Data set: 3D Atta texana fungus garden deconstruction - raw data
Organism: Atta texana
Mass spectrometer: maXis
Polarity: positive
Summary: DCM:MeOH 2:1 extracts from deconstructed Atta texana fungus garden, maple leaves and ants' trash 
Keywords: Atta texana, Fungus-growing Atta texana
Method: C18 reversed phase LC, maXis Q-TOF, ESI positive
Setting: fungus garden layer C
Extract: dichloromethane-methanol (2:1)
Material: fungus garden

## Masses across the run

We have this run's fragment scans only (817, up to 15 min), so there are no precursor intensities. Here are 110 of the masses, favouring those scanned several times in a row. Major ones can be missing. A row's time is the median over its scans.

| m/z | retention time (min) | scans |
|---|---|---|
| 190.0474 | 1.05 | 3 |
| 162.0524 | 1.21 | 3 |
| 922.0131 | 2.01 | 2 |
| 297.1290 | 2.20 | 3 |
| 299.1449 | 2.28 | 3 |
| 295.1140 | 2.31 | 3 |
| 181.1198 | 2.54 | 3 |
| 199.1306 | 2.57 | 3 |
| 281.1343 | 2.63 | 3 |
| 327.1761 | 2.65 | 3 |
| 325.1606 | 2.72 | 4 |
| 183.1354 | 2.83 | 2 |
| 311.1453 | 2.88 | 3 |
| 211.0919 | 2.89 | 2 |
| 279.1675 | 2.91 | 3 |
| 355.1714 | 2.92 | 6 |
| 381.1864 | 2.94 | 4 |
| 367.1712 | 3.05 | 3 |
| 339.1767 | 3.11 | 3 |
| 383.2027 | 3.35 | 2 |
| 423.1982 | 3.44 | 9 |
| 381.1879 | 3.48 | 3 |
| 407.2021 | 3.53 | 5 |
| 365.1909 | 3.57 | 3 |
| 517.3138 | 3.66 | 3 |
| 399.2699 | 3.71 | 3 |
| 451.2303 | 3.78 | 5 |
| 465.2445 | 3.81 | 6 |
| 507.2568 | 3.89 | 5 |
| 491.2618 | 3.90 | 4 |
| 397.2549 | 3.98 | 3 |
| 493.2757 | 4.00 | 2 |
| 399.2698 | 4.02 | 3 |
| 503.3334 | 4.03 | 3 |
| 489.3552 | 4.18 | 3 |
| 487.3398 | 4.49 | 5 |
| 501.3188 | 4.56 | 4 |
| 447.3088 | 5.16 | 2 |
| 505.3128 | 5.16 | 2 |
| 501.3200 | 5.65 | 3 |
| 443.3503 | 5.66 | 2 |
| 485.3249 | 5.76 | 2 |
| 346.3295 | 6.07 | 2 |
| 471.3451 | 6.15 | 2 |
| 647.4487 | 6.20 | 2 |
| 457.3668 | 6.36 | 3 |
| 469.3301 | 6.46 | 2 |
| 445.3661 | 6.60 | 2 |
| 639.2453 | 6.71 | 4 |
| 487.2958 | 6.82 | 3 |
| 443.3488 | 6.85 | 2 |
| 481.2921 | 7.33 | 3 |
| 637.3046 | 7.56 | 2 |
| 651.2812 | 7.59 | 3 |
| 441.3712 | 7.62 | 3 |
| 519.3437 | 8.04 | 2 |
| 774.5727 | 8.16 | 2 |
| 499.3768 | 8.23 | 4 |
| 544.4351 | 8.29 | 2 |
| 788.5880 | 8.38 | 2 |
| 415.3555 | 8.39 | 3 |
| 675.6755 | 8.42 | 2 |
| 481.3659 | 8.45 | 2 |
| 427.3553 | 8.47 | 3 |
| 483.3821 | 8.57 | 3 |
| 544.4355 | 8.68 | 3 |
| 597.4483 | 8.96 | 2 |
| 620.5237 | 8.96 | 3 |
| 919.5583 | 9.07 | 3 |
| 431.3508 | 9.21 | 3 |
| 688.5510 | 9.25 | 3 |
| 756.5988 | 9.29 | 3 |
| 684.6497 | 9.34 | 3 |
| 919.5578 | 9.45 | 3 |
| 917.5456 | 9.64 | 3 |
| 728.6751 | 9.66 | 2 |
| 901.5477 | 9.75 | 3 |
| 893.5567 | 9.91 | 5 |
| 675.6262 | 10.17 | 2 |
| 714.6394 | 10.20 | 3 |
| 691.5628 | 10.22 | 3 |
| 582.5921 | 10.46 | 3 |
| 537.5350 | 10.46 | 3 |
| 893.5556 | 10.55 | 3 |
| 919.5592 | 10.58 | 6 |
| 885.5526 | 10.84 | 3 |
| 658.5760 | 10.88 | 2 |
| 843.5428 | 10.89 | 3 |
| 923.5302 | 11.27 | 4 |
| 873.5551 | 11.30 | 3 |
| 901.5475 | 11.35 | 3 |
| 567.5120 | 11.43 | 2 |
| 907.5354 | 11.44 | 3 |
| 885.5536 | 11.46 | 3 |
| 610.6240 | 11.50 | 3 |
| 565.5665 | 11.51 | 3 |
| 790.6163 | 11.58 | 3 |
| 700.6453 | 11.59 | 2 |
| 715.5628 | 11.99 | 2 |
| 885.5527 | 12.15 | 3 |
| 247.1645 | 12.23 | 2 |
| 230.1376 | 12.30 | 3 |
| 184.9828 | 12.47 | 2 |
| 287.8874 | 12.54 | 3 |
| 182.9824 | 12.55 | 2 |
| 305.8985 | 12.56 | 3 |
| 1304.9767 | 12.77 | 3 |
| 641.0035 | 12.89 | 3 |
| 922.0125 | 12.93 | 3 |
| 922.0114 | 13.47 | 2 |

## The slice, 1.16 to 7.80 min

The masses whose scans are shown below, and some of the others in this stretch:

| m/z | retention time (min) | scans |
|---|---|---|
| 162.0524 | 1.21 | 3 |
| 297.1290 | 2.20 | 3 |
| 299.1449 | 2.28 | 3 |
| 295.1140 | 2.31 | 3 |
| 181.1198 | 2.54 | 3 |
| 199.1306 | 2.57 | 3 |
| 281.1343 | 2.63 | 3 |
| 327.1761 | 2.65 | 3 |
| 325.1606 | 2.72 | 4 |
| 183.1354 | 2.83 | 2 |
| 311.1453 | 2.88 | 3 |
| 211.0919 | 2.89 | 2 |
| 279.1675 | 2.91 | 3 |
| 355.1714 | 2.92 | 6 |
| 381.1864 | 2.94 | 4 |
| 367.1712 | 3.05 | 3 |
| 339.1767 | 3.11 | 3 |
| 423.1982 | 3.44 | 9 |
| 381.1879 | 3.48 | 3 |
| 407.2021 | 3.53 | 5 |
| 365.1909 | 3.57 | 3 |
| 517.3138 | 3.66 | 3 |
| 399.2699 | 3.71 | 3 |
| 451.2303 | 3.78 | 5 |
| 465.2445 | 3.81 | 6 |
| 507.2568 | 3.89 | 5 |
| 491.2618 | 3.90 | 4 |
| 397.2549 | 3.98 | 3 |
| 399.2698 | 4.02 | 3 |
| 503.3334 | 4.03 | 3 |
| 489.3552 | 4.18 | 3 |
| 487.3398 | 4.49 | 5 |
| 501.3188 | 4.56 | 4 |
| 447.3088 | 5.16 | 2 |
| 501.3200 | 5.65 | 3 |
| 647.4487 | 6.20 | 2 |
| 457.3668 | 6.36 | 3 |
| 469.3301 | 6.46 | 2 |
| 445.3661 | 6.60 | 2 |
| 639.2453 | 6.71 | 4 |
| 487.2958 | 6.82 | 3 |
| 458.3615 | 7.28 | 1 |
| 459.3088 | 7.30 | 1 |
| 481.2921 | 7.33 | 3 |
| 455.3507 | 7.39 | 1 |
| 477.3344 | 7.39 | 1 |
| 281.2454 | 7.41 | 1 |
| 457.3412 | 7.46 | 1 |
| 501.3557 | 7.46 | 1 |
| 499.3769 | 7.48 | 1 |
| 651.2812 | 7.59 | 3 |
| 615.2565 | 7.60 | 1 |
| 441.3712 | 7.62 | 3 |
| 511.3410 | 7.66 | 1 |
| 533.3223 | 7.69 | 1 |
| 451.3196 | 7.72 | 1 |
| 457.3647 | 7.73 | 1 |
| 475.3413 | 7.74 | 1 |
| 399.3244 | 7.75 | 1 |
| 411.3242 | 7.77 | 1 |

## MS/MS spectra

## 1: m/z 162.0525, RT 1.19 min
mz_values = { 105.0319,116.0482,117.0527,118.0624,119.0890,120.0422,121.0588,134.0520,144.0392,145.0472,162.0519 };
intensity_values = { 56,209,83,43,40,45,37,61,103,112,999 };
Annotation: Best ion formula, uncertain: C7H9NNaO2+. This scan alone may not settle the call.

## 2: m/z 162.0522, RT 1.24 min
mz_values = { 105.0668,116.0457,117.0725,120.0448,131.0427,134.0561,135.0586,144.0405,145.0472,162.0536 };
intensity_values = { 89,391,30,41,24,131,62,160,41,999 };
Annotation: The ion is C7H9NNaO2+. This scan alone may not settle the call.

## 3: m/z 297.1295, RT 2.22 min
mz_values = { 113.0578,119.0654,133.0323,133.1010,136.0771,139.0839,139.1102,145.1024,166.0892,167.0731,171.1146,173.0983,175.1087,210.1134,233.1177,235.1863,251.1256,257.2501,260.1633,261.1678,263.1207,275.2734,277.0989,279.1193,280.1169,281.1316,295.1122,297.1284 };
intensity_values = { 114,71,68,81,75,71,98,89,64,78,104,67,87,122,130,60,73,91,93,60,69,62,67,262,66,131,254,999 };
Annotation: Losses from the precursor: H2O to 279.1193. Small ions: 133.1010 C10H13+.

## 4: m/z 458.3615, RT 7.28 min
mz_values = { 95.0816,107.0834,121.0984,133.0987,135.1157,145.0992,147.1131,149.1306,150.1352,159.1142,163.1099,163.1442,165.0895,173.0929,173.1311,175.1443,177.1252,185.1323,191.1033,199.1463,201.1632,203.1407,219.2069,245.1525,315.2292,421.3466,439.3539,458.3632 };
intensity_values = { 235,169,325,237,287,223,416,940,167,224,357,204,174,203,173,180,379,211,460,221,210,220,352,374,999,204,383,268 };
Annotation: Small ions: 163.1442 C7H19N2O2+.

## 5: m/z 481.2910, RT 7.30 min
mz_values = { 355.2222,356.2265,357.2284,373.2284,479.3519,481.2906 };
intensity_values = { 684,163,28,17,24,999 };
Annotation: Ion C28H42NaO5+, likely [M+Na]+ of C28H42O5; structure open. This scan alone may not settle the call. (p = 0.78).
Peak assignments:
m/z 481.2906 C28H42NaO5+ precursor
m/z 355.2222 C21H32NaO3+ (C7H10O2 lost)
Ranked candidates for C28H42O5 [M+Na]+:
Chaxine B, CC(C)C(C)C=CC(C)C1CCC2C(=CC(=O)OC3(C)CCC(O)CC3=O)C(=O)CCC21C, p=0.30
CC(C)C(C)C=CC(C)C1CCC2C(=CC(=O)OC3CCC(C)(O)C(=O)C3)C(=O)CCC21C, p=0.03
something else, p=0.67

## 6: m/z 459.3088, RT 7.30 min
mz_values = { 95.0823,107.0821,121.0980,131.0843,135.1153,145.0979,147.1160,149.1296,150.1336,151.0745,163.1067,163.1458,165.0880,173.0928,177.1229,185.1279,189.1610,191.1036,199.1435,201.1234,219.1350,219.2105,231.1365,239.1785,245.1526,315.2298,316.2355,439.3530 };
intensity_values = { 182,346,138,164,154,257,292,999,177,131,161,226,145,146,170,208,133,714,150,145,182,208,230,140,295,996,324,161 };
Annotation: Appears at about the same time as scan 5, and together they fit one molecule, C28H42O5, as [M+Na]+ there and [M+H]+ here. That would make the ion C28H43O5+.

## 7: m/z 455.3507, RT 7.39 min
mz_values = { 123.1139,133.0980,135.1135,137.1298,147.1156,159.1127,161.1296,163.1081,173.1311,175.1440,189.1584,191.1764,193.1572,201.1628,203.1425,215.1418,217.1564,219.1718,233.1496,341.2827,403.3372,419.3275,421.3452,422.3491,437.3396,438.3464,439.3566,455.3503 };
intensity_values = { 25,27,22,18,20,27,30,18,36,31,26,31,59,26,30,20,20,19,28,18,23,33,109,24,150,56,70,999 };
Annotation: The ion is C30H47O3+. This scan alone may not settle the call.

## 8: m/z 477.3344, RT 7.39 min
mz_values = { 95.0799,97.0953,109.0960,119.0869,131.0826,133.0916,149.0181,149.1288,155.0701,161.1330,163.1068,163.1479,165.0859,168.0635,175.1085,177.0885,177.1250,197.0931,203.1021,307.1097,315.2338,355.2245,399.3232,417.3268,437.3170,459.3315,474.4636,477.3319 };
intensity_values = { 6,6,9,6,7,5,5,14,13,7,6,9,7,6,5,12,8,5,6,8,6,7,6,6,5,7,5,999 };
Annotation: Best ion formula, uncertain: C30H46NaO3+. This scan alone may not settle the call.

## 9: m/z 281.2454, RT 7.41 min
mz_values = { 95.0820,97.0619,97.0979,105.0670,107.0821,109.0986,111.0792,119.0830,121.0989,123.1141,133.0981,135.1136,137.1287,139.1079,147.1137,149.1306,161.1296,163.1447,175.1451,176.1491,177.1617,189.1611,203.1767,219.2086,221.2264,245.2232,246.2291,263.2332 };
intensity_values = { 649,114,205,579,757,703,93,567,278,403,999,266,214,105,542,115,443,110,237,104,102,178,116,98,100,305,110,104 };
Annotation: Best ion formula, uncertain: C18H33O2+. This scan alone may not settle the call. Much of the strong signal is not assigned to this ion.

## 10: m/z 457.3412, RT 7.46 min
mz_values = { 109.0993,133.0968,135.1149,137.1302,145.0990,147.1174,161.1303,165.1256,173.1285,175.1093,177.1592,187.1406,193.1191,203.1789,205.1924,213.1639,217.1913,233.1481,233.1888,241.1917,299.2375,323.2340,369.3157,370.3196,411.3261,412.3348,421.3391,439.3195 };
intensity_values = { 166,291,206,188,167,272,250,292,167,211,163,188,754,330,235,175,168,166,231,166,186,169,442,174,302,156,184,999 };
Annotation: Small ions: 173.1285 C8H17N2O2+, 147.1174 C11H15+, 133.0968 C5H13N2O2+.

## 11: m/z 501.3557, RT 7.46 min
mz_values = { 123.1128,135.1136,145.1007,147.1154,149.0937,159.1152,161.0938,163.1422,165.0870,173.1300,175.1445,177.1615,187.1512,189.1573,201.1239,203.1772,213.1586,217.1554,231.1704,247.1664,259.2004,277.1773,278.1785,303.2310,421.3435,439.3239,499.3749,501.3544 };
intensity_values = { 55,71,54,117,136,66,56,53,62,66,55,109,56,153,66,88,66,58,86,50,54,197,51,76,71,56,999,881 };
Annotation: Best ion formula, uncertain: C31H49O5+. This scan alone may not settle the call.

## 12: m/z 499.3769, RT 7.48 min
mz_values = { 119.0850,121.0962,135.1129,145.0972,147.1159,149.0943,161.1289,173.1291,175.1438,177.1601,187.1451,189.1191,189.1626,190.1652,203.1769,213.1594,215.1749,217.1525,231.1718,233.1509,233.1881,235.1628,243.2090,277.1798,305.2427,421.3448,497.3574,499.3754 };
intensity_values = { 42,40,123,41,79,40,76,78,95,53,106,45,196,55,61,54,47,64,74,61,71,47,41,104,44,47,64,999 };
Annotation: The ion is C32H51O4+. This scan alone may not settle the call.

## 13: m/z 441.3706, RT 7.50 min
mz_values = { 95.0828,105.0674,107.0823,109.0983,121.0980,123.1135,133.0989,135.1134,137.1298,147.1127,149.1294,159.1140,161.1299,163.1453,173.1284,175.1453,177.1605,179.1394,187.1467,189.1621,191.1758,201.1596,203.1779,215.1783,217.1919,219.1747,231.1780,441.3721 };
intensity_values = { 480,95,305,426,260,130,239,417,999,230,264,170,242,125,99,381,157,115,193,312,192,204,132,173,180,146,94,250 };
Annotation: The ion is C30H49O2+. This scan alone may not settle the call. Much of the strong signal is not assigned to this ion.

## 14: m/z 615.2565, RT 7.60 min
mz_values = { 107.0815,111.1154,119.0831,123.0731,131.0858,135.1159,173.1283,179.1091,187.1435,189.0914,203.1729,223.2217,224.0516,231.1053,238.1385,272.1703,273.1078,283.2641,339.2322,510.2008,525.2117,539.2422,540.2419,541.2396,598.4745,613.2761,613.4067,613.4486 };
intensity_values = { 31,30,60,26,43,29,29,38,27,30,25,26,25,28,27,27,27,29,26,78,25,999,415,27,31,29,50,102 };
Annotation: Best ion formula, uncertain: C34H40NaO9+. (p = 0.66).
Peak assignments:
m/z 131.0858 C10H11+
Ranked candidates for C34H40O9 [M+Na]+:
COc1cc(CC2CC#CC3CCCC34CCC(C4)Oc3cc(cc(O)c3O)C3CC(OC(=O)CO)CC2O3)ccc1O (in silico), p=0.17
something else, p=0.83

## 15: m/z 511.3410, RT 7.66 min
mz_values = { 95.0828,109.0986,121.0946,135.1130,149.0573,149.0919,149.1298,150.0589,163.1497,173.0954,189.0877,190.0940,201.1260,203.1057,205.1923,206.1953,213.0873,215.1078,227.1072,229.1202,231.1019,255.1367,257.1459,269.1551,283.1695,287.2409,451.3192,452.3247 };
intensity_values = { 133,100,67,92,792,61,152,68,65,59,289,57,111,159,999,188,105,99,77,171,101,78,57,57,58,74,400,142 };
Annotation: Losses from the precursor: C2H4O2 to 451.3192. Small ions: 149.0919 C5H13N2O3+, 135.1130 C5H15N2O2+.

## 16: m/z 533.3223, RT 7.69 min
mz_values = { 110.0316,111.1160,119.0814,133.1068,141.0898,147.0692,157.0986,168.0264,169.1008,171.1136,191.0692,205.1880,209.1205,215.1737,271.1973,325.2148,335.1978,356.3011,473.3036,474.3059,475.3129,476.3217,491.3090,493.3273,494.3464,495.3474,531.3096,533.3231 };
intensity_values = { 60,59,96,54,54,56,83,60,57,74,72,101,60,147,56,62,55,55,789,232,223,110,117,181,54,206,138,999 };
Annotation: Best ion formula, uncertain: C32H46NaO5+.

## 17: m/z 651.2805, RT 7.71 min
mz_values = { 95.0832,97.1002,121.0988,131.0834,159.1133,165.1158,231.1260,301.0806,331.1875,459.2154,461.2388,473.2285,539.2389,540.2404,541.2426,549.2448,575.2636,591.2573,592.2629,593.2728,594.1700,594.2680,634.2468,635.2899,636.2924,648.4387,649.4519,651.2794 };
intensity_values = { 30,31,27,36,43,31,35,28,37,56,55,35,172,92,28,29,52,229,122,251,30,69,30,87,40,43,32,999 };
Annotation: Best ion formula, uncertain: C37H39N4O7+. This scan alone may not settle the call. (p = 0.80).
Peak assignments:
m/z 651.2794 C37H39N4O7+ precursor
m/z 593.2728 C35H37N4O5+ (C2H2O2 lost)
m/z 591.2573 C35H35N4O5+ (C2H4O2 lost)
m/z 575.2636 C35H35N4O4+ (C2H4O3 lost)
m/z 549.2448 C30H35N3O7+•
m/z 539.2389 C32H33N3O5+•
m/z 473.2285 C25H33N2O7+ (C12H6N2 lost)
m/z 331.1875 C15H27N2O6+
m/z 301.0806 C15H13N2O5+
m/z 231.1260 C14H17NO2+•
m/z 159.1133 C7H15N2O2+
m/z 97.1002 C7H13+

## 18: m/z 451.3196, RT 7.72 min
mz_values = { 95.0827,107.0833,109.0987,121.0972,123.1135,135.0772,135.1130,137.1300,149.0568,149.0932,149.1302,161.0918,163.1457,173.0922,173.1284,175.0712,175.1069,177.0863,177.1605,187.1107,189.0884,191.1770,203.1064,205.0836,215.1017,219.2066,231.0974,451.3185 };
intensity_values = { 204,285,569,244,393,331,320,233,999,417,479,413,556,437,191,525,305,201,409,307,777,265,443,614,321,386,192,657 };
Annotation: Best ion formula, uncertain: C30H43O3+. This scan alone may not settle the call. Much of the strong signal is not assigned to this ion.

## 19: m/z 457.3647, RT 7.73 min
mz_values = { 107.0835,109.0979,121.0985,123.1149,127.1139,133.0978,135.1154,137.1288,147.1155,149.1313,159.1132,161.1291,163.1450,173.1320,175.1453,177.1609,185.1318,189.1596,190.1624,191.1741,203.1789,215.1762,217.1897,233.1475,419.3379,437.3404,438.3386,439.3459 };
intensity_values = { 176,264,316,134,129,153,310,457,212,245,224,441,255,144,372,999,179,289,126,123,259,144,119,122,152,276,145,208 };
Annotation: Best ion formula, uncertain: C30H49O3+. Much of the strong signal is not assigned to this ion.

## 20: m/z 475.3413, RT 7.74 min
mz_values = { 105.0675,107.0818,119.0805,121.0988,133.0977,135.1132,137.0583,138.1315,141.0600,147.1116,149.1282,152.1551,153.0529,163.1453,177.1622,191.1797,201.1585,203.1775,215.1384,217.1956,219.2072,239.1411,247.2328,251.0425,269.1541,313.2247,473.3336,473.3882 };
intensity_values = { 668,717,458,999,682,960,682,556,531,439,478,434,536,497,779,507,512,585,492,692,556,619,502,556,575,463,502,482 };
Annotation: Best ion formula, uncertain: C29H47O5+. This scan alone may not settle the call. Much of the strong signal is not assigned to this ion.

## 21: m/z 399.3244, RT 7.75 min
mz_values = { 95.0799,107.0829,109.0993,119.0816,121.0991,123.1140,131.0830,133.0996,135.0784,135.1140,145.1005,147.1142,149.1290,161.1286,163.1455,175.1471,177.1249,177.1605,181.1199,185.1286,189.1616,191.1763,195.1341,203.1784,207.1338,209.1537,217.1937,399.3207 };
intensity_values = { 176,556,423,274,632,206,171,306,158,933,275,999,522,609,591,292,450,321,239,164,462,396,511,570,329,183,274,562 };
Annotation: Small ions: 161.1286 C7H17N2O2+, 145.1005 C11H13+, 119.0816 C4H11N2O2+.

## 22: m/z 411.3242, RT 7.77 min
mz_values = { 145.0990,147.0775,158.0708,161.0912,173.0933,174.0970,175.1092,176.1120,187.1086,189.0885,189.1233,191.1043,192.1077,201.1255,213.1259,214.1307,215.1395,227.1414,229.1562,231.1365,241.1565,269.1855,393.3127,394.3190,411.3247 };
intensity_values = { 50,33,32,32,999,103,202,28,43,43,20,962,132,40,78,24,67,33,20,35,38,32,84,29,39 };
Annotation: The ion is C28H43O2+. This scan alone may not settle the call. Much of the strong signal is not assigned to this ion.

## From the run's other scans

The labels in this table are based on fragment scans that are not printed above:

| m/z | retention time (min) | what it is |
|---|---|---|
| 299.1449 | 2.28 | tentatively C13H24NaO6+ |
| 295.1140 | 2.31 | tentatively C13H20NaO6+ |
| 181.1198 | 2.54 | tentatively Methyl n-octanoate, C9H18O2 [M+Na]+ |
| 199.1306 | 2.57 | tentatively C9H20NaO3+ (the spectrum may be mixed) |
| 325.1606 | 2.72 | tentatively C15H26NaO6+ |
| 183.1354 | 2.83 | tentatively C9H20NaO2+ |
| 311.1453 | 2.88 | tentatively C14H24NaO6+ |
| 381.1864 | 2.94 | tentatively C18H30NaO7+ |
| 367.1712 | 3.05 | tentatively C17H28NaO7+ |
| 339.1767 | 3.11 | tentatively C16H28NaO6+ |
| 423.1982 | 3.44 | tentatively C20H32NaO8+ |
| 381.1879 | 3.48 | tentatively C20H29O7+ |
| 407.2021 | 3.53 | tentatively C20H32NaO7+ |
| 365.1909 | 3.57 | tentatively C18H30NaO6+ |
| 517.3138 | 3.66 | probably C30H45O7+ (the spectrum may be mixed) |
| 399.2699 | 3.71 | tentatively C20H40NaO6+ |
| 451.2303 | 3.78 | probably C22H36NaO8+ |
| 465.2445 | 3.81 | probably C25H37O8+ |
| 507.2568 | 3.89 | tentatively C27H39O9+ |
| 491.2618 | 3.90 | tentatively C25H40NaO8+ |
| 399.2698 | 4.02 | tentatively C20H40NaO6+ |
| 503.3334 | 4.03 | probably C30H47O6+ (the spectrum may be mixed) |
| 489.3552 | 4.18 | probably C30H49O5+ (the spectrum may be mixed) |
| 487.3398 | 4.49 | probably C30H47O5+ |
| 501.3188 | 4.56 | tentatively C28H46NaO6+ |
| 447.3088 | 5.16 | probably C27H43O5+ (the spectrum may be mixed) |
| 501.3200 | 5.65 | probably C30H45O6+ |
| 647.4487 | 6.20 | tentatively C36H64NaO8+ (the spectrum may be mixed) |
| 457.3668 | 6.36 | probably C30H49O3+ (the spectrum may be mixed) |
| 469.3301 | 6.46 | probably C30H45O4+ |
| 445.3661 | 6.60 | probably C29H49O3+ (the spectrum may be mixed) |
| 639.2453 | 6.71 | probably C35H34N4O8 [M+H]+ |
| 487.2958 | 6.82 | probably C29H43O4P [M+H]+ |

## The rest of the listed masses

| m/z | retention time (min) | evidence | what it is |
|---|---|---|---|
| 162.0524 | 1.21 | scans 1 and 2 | tentatively C7H9NNaO2+ |
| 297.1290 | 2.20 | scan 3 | unassigned |
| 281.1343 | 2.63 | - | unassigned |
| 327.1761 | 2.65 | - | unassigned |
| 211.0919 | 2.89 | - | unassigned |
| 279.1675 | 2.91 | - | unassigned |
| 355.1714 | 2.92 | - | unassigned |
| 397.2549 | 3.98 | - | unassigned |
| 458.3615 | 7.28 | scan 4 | unassigned |
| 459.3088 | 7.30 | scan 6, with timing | probably [M+H]+ of the molecule that gives 481.2921 (C28H42O5) |
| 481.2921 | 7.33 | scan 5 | probably C28H42O5 [M+Na]+ |
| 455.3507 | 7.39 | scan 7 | probably C30H47O3+ |
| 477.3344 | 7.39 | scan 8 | tentatively C30H46NaO3+ |
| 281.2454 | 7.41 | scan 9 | tentatively C18H33O2+ (the spectrum may be mixed) |
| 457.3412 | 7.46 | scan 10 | unassigned |
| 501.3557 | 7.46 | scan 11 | tentatively C31H49O5+ |
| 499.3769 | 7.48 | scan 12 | probably C32H51O4+ |
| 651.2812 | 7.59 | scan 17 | tentatively C37H39N4O7+ |
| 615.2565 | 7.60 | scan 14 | tentatively C34H40NaO9+ |
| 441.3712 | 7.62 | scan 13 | probably C30H49O2+ (the spectrum may be mixed) |
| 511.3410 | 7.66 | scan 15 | unassigned |
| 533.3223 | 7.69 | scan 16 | tentatively C32H46NaO5+ |
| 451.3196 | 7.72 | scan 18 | tentatively C30H43O3+ (the spectrum may be mixed) |
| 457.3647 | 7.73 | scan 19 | tentatively C30H49O3+ (the spectrum may be mixed) |
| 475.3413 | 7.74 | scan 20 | tentatively C29H47O5+ (the spectrum may be mixed) |
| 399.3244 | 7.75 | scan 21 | unassigned |
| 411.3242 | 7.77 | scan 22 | probably C28H43O2+ (the spectrum may be mixed) |

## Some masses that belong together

- At 7.33 min, 2 masses probably come from one molecule, C28H42O5: 481.2921 [M+Na]+ and 459.3088 [M+H]+.